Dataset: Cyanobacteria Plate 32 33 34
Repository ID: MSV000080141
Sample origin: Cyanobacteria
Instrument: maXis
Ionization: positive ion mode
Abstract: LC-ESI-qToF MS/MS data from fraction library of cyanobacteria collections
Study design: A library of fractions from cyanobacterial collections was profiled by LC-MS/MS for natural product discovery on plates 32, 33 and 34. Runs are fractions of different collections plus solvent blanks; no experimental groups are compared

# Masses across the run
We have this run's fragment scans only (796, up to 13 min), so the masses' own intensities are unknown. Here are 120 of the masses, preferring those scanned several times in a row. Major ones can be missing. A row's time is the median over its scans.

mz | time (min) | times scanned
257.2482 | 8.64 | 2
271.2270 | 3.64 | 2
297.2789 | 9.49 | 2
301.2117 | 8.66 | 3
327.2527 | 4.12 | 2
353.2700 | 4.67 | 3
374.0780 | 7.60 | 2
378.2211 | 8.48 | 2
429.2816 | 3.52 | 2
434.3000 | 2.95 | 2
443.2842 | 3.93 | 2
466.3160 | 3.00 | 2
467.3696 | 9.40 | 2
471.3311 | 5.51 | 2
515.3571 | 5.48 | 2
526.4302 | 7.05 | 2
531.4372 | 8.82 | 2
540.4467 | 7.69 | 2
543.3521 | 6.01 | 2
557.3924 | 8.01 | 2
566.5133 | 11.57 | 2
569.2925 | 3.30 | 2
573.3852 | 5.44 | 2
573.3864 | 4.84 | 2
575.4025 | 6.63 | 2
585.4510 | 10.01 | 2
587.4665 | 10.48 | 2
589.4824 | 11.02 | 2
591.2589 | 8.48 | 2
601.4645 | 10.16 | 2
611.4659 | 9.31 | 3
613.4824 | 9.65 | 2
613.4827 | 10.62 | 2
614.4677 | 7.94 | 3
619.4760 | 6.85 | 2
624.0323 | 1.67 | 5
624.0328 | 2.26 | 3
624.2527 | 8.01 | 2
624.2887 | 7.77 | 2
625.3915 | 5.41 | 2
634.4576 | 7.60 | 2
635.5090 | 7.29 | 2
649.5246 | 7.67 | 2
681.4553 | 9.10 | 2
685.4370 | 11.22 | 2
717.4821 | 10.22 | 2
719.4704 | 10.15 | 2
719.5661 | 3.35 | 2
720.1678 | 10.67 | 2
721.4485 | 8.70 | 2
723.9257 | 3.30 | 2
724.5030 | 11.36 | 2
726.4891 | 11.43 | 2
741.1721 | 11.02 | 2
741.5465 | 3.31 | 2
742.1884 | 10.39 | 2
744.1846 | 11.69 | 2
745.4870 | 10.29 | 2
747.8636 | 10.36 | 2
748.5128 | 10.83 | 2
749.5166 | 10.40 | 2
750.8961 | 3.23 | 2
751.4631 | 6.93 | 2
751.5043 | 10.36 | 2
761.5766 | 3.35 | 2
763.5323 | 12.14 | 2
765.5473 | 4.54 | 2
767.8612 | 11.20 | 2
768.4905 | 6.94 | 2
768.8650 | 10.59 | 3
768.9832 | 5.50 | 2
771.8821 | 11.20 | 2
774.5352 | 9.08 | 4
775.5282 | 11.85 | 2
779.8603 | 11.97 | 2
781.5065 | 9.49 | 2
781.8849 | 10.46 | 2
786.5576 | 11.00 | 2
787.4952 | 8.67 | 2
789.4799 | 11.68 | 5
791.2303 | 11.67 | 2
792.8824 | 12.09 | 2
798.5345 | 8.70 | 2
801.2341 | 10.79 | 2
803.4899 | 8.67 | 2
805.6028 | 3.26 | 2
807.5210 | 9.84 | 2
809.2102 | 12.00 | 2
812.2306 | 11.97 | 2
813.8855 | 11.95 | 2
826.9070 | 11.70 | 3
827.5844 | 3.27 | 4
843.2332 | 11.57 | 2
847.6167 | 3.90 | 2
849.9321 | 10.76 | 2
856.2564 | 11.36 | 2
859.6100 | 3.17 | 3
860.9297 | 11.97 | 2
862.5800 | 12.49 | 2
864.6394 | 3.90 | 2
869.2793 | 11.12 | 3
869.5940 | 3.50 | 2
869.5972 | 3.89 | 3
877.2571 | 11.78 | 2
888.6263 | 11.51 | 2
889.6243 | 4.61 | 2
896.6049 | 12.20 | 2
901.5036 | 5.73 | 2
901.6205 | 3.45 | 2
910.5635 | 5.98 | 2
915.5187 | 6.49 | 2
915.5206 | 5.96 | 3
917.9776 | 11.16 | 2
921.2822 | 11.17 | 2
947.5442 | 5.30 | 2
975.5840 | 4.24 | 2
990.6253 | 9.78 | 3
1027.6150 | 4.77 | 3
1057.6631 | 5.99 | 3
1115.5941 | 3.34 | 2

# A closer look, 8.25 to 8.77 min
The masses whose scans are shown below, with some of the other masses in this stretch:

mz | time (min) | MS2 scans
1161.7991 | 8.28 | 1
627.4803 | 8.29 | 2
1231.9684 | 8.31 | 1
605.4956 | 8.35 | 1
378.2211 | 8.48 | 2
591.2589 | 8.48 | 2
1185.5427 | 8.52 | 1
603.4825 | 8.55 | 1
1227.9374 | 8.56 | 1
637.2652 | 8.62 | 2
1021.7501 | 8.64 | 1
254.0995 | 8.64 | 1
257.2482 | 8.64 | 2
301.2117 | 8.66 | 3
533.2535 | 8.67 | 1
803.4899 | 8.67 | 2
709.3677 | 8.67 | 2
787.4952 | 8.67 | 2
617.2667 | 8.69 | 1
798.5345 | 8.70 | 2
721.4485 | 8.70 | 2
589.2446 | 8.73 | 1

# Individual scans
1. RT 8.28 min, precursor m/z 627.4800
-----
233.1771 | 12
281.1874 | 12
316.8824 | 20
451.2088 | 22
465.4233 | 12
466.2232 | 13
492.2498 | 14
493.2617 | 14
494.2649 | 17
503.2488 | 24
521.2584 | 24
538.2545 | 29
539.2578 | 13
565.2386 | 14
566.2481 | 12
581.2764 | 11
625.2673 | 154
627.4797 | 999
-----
Tentative composition C34H68NaO8+. Another ion of the same compound would help confirm this.

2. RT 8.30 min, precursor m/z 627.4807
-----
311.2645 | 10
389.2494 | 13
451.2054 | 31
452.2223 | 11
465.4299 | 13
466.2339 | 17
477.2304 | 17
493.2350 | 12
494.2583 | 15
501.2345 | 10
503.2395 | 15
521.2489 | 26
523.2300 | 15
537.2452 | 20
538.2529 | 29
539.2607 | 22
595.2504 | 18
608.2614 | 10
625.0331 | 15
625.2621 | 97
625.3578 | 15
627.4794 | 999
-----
Tentative composition C34H68NaO8+. Another ion of the same compound would help confirm this.

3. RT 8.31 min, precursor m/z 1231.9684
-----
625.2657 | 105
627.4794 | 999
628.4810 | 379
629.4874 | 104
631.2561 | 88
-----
Tentative composition C68H136NaO16+. Another ion of the same compound would help confirm this. Much of the strong signal is not assigned to this ion.

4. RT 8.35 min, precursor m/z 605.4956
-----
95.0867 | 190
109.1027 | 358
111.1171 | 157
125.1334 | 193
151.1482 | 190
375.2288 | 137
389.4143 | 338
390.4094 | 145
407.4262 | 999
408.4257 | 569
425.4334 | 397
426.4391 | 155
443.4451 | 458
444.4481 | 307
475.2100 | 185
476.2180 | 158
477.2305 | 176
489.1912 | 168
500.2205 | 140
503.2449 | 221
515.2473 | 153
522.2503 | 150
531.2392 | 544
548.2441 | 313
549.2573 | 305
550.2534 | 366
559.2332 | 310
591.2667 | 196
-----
Likely formula C34H68O8 ([M+H]+, ion C34H69O8+). Much of the strong signal is not assigned to this ion.

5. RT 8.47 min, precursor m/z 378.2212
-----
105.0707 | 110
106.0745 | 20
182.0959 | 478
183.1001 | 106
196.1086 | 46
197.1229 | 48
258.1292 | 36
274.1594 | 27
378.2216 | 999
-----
Tentatively 4-(1-phenylethyl)-N-[4-(1-phenylethyl)phenyl]aniline, CC(c1ccccc1)c1ccc(Nc2ccc(C(C)c3ccccc3)cc2)cc1 (C28H27N, [M+H]+). Confidence 0.66. Class: Benzene and substituted derivatives.
Ranked candidates for C28H27N [M+H]+: 4-(1-phenylethyl)-N-[4-(1-phenylethyl)phenyl]aniline, CC(c1ccccc1)c1ccc(Nc2ccc(C(C)c3ccccc3)cc2)cc1, p=0.66; none of these, p=0.34
Annotated peaks: m/z 378.2216 precursor; m/z 274.1594 C20H20N+; m/z 258.1292 C19H16N+; m/z 182.0959 C13H12N+; m/z 105.0707 C8H9+

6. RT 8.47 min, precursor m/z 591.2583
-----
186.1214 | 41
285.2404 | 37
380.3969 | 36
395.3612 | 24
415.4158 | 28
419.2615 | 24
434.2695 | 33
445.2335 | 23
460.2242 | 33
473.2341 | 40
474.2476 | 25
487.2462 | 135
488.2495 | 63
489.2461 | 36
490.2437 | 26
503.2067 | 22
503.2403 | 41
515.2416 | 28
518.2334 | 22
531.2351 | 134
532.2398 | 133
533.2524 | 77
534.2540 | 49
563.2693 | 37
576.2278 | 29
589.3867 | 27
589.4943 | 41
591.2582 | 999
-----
Tentative composition C32H40NaO9+. Confidence 0.82.
Annotated peaks: m/z 591.2582 precursor; m/z 532.2398 C30H37NaO7+•; m/z 531.2351 C30H36NaO7+ loss of C2H4O2; m/z 473.2341 C30H33O5+; m/z 445.2335 C27H34NaO4+; m/z 285.2404 C17H33O3+

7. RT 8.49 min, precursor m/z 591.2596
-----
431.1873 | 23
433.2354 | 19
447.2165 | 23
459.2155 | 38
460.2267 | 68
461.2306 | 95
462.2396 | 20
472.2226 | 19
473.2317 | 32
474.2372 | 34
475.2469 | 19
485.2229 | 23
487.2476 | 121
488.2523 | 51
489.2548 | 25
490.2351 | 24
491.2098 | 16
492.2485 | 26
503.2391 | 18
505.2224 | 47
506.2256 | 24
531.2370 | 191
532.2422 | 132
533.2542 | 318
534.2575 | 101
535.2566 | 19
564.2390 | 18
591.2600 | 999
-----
Tentative composition C32H40NaO9+. This scan alone may not settle the call. Confidence 0.80.
Annotated peaks: m/z 591.2600 precursor; m/z 460.2267 C29H32O5+•; m/z 431.1873 C27H27O5+

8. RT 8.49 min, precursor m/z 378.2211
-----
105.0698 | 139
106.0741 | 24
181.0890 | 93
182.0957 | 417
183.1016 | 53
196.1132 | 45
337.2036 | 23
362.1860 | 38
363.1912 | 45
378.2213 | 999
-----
Tentatively 4-(1-phenylethyl)-N-[4-(1-phenylethyl)phenyl]aniline, CC(c1ccccc1)c1ccc(Nc2ccc(C(C)c3ccccc3)cc2)cc1 (C28H27N, [M+H]+). Confidence 0.67.
Ranked candidates for C28H27N [M+H]+: 4-(1-phenylethyl)-N-[4-(1-phenylethyl)phenyl]aniline, CC(c1ccccc1)c1ccc(Nc2ccc(C(C)c3ccccc3)cc2)cc1, p=0.67; none of these, p=0.33
Annotated peaks: m/z 378.2213 precursor; m/z 196.1132 C14H14N+; m/z 182.0957 C13H12N+; m/z 181.0890 C13H11N+•; m/z 105.0698 C8H9+

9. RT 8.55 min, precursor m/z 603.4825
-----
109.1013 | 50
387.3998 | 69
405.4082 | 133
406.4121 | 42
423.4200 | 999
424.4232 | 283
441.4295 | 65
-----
Likely formula C34H66O8 ([M+H]+, ion C34H67O8+). Confidence 0.94.
Annotated peaks: m/z 441.4295 C28H57O3+; m/z 423.4200 C28H55O2+; m/z 405.4082 C28H53O+; m/z 109.1013 C8H13+

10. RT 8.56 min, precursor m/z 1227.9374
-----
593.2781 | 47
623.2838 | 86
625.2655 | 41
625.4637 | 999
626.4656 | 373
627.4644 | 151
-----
Elutes with scan 9, and together they fit one molecule, C34H66O8, as [M+H]+ there and [2M+Na]+ here. That would make the ion C68H132NaO16+.

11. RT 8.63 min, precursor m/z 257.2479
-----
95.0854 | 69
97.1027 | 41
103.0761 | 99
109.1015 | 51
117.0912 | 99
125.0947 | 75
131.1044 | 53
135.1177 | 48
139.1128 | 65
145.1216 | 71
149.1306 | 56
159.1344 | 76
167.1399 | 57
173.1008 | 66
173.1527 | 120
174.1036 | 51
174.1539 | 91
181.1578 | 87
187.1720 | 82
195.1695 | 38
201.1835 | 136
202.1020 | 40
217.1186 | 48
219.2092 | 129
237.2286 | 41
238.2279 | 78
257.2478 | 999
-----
Likely formula C16H32O2 ([M+H]+, ion C16H33O2+).

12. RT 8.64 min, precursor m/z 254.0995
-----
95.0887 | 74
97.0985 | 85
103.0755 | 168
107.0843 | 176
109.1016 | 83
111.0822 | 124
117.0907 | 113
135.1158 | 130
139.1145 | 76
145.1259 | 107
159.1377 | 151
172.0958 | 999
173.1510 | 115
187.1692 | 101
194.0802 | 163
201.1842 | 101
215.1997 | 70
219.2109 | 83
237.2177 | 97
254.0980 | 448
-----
Likely formula C10H17NO5 ([M+Na]+, ion C10H17NNaO5+). This scan alone may not settle the call. Confidence 0.72.
Ranked candidates for C10H17NO5 [M+Na]+: 2-[acetyl(2-acetyloxyethyl)amino]ethyl acetate, CC(=O)OCCN(CCOC(C)=O)C(C)=O, p=0.30; (2-acetamido-3-acetyloxybutyl) acetate, CC(=O)NC(COC(C)=O)C(C)OC(C)=O, p=0.03; none of these, p=0.67
Annotated peaks: m/z 254.0980 precursor; m/z 194.0802 C10H12NO3+; m/z 172.0958 C8H14NO3+ loss of C2H3NaO2; m/z 117.0907 C6H13O2+; m/z 109.1016 C8H13+; m/z 103.0755 C5H11O2+

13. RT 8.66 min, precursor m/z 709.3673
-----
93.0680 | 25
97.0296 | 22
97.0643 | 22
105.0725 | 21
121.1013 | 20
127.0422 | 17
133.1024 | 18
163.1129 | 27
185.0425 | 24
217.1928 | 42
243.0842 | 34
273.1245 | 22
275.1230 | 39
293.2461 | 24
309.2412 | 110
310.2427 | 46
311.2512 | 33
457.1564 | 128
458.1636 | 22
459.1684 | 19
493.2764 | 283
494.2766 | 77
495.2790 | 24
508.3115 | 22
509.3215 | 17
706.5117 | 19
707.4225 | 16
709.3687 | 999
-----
Tentative composition C30H54N8NaO8S+. Confidence 0.63.
Annotated peaks: m/z 709.3687 precursor; m/z 121.1013 C9H13+; m/z 105.0725 C5H13S+; m/z 97.0643 C6H9O+

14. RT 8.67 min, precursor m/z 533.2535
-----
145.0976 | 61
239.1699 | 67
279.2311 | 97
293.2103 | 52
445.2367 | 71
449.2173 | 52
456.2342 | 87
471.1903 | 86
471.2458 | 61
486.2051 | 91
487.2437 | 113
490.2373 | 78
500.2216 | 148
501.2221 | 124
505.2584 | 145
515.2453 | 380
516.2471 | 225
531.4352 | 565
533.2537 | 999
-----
Tentative composition C33H33N4O3+. This scan alone may not settle the call.

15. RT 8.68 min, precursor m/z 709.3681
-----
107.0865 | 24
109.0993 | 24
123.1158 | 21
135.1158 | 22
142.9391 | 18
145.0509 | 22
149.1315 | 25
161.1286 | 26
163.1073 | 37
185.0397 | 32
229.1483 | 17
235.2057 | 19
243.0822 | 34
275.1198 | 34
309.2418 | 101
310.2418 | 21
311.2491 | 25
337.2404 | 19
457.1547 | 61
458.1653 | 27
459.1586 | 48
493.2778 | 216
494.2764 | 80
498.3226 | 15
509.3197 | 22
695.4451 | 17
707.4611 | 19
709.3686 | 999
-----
By mass alone: 163.1073 C6H15N2O3+, 107.0865 C8H11+.

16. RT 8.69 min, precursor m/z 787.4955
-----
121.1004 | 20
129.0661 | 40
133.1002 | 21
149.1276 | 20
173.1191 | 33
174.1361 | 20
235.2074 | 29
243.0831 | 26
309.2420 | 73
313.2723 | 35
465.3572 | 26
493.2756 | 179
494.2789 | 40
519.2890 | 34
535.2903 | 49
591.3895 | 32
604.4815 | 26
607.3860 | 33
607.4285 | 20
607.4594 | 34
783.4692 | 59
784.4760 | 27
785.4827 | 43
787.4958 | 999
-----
Precursor loses C6H12O6 to 607.4285. By mass alone: 149.1276 C6H17N2O2+.

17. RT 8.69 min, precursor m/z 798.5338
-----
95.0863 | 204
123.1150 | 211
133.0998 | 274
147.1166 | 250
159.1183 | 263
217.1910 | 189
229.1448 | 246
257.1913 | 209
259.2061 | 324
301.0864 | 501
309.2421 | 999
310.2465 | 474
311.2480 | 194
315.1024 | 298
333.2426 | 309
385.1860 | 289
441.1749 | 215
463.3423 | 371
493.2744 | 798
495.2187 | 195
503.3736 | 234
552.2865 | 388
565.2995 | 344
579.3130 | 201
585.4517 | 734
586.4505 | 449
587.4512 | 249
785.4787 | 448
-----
By mass alone: 147.1166 C11H15+, 95.0863 C7H11+.

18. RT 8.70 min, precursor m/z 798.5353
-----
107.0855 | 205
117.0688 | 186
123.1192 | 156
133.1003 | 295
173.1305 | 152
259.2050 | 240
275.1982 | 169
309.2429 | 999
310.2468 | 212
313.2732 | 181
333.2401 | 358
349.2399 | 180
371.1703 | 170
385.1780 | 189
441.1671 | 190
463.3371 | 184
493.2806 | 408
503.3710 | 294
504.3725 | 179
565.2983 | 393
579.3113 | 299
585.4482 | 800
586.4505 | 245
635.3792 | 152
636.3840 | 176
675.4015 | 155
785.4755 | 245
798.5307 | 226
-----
By mass alone: 107.0855 C8H11+.

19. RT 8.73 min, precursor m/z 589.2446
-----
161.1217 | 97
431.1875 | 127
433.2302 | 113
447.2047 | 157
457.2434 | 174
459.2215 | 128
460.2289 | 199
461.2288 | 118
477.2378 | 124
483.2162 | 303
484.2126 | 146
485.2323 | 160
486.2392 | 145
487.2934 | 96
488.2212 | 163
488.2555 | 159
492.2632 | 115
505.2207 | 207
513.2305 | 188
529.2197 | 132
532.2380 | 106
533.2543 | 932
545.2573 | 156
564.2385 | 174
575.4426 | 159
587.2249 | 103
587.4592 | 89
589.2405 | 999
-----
Likely formula C35H32N4O5 ([M+H]+, ion C35H33N4O5+). This scan alone may not settle the call. Confidence 0.83.
Ranked candidates for C35H32N4O5 [M+H]+: C=Cc1c(C)c2cc3nc(c4c5[nH]c(cc6nc(cc1[nH]2)C(C)=C6CC)c(C)c5C(=O)C4C(=O)OC)C(C=CC(=O)O)=C3C, p=0.31; none of these, p=0.69
Annotated peaks: m/z 589.2405 precursor; m/z 564.2385 C33H32N4O5+•; m/z 545.2573 C34H33N4O3+ loss of CO2; m/z 533.2543 C33H33N4O3+ loss of C2O2; m/z 532.2380 C34H32N2O4+•; m/z 529.2197 C33H29N4O3+ loss of C2H4O2; m/z 513.2305 C33H29N4O2+ loss of C2H4O3; m/z 505.2207 C31H29N4O3+ loss of C4H4O2; m/z 488.2555 C32H32N4O+•; m/z 488.2212 C33H30NO3+; m/z 484.2126 C30H30NO5+; m/z 477.2378 C31H31N3O2+•; m/z 460.2289 C32H30NO2+; m/z 459.2215 C32H29NO2+•; m/z 433.2302 C30H29N2O+

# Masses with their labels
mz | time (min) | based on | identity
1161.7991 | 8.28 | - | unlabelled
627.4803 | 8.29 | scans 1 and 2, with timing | probably [M+Na]+ of the molecule that gives 605.4956 (C34H68O8)
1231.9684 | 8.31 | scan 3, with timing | probably [2M+Na]+ of the molecule that gives 605.4956 (C34H68O8)
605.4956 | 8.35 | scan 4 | probably C34H68O8 [M+H]+ (the spectrum may be mixed)
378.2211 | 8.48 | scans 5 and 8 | tentatively 4-(1-phenylethyl)-N-[4-(1-phenylethyl)phenyl]aniline, C28H27N [M+H]+, usually a lab contaminant
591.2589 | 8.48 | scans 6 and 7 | tentatively C32H40NaO9+
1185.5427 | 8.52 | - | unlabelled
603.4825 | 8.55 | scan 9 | probably C34H66O8 [M+H]+
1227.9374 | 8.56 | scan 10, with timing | probably [2M+Na]+ of the molecule that gives 603.4825 (C34H66O8)
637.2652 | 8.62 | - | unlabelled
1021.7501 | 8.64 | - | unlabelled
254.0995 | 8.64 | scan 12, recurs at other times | probably C10H17NO5 [M+Na]+ (perhaps background, or a peak's tail)
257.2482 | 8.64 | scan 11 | probably C16H32O2 [M+H]+
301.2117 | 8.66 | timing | probably [M+2Na-H]+ of the molecule that gives 257.2482 (C16H32O2)
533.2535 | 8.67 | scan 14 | tentatively C33H33N4O3+
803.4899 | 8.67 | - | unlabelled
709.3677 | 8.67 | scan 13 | tentatively C30H54N8NaO8S+
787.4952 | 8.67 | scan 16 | unlabelled
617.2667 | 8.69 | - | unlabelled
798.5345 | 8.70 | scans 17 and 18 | unlabelled
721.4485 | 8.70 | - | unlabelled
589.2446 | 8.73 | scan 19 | probably C35H32N4O5 [M+H]+

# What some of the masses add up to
- At 8.35 min, 3 masses probably come from one molecule, C34H68O8: 605.4956 [M+H]+, 627.4803 [M+Na]+ and 1231.9684 [2M+Na]+.
- At 8.55 min, 2 masses probably come from one molecule, C34H66O8: 603.4825 [M+H]+ and 1227.9374 [2M+Na]+.
- At 8.64 min, 2 masses probably come from one molecule, C16H32O2: 257.2482 [M+H]+ and 301.2117 [M+2Na-H]+.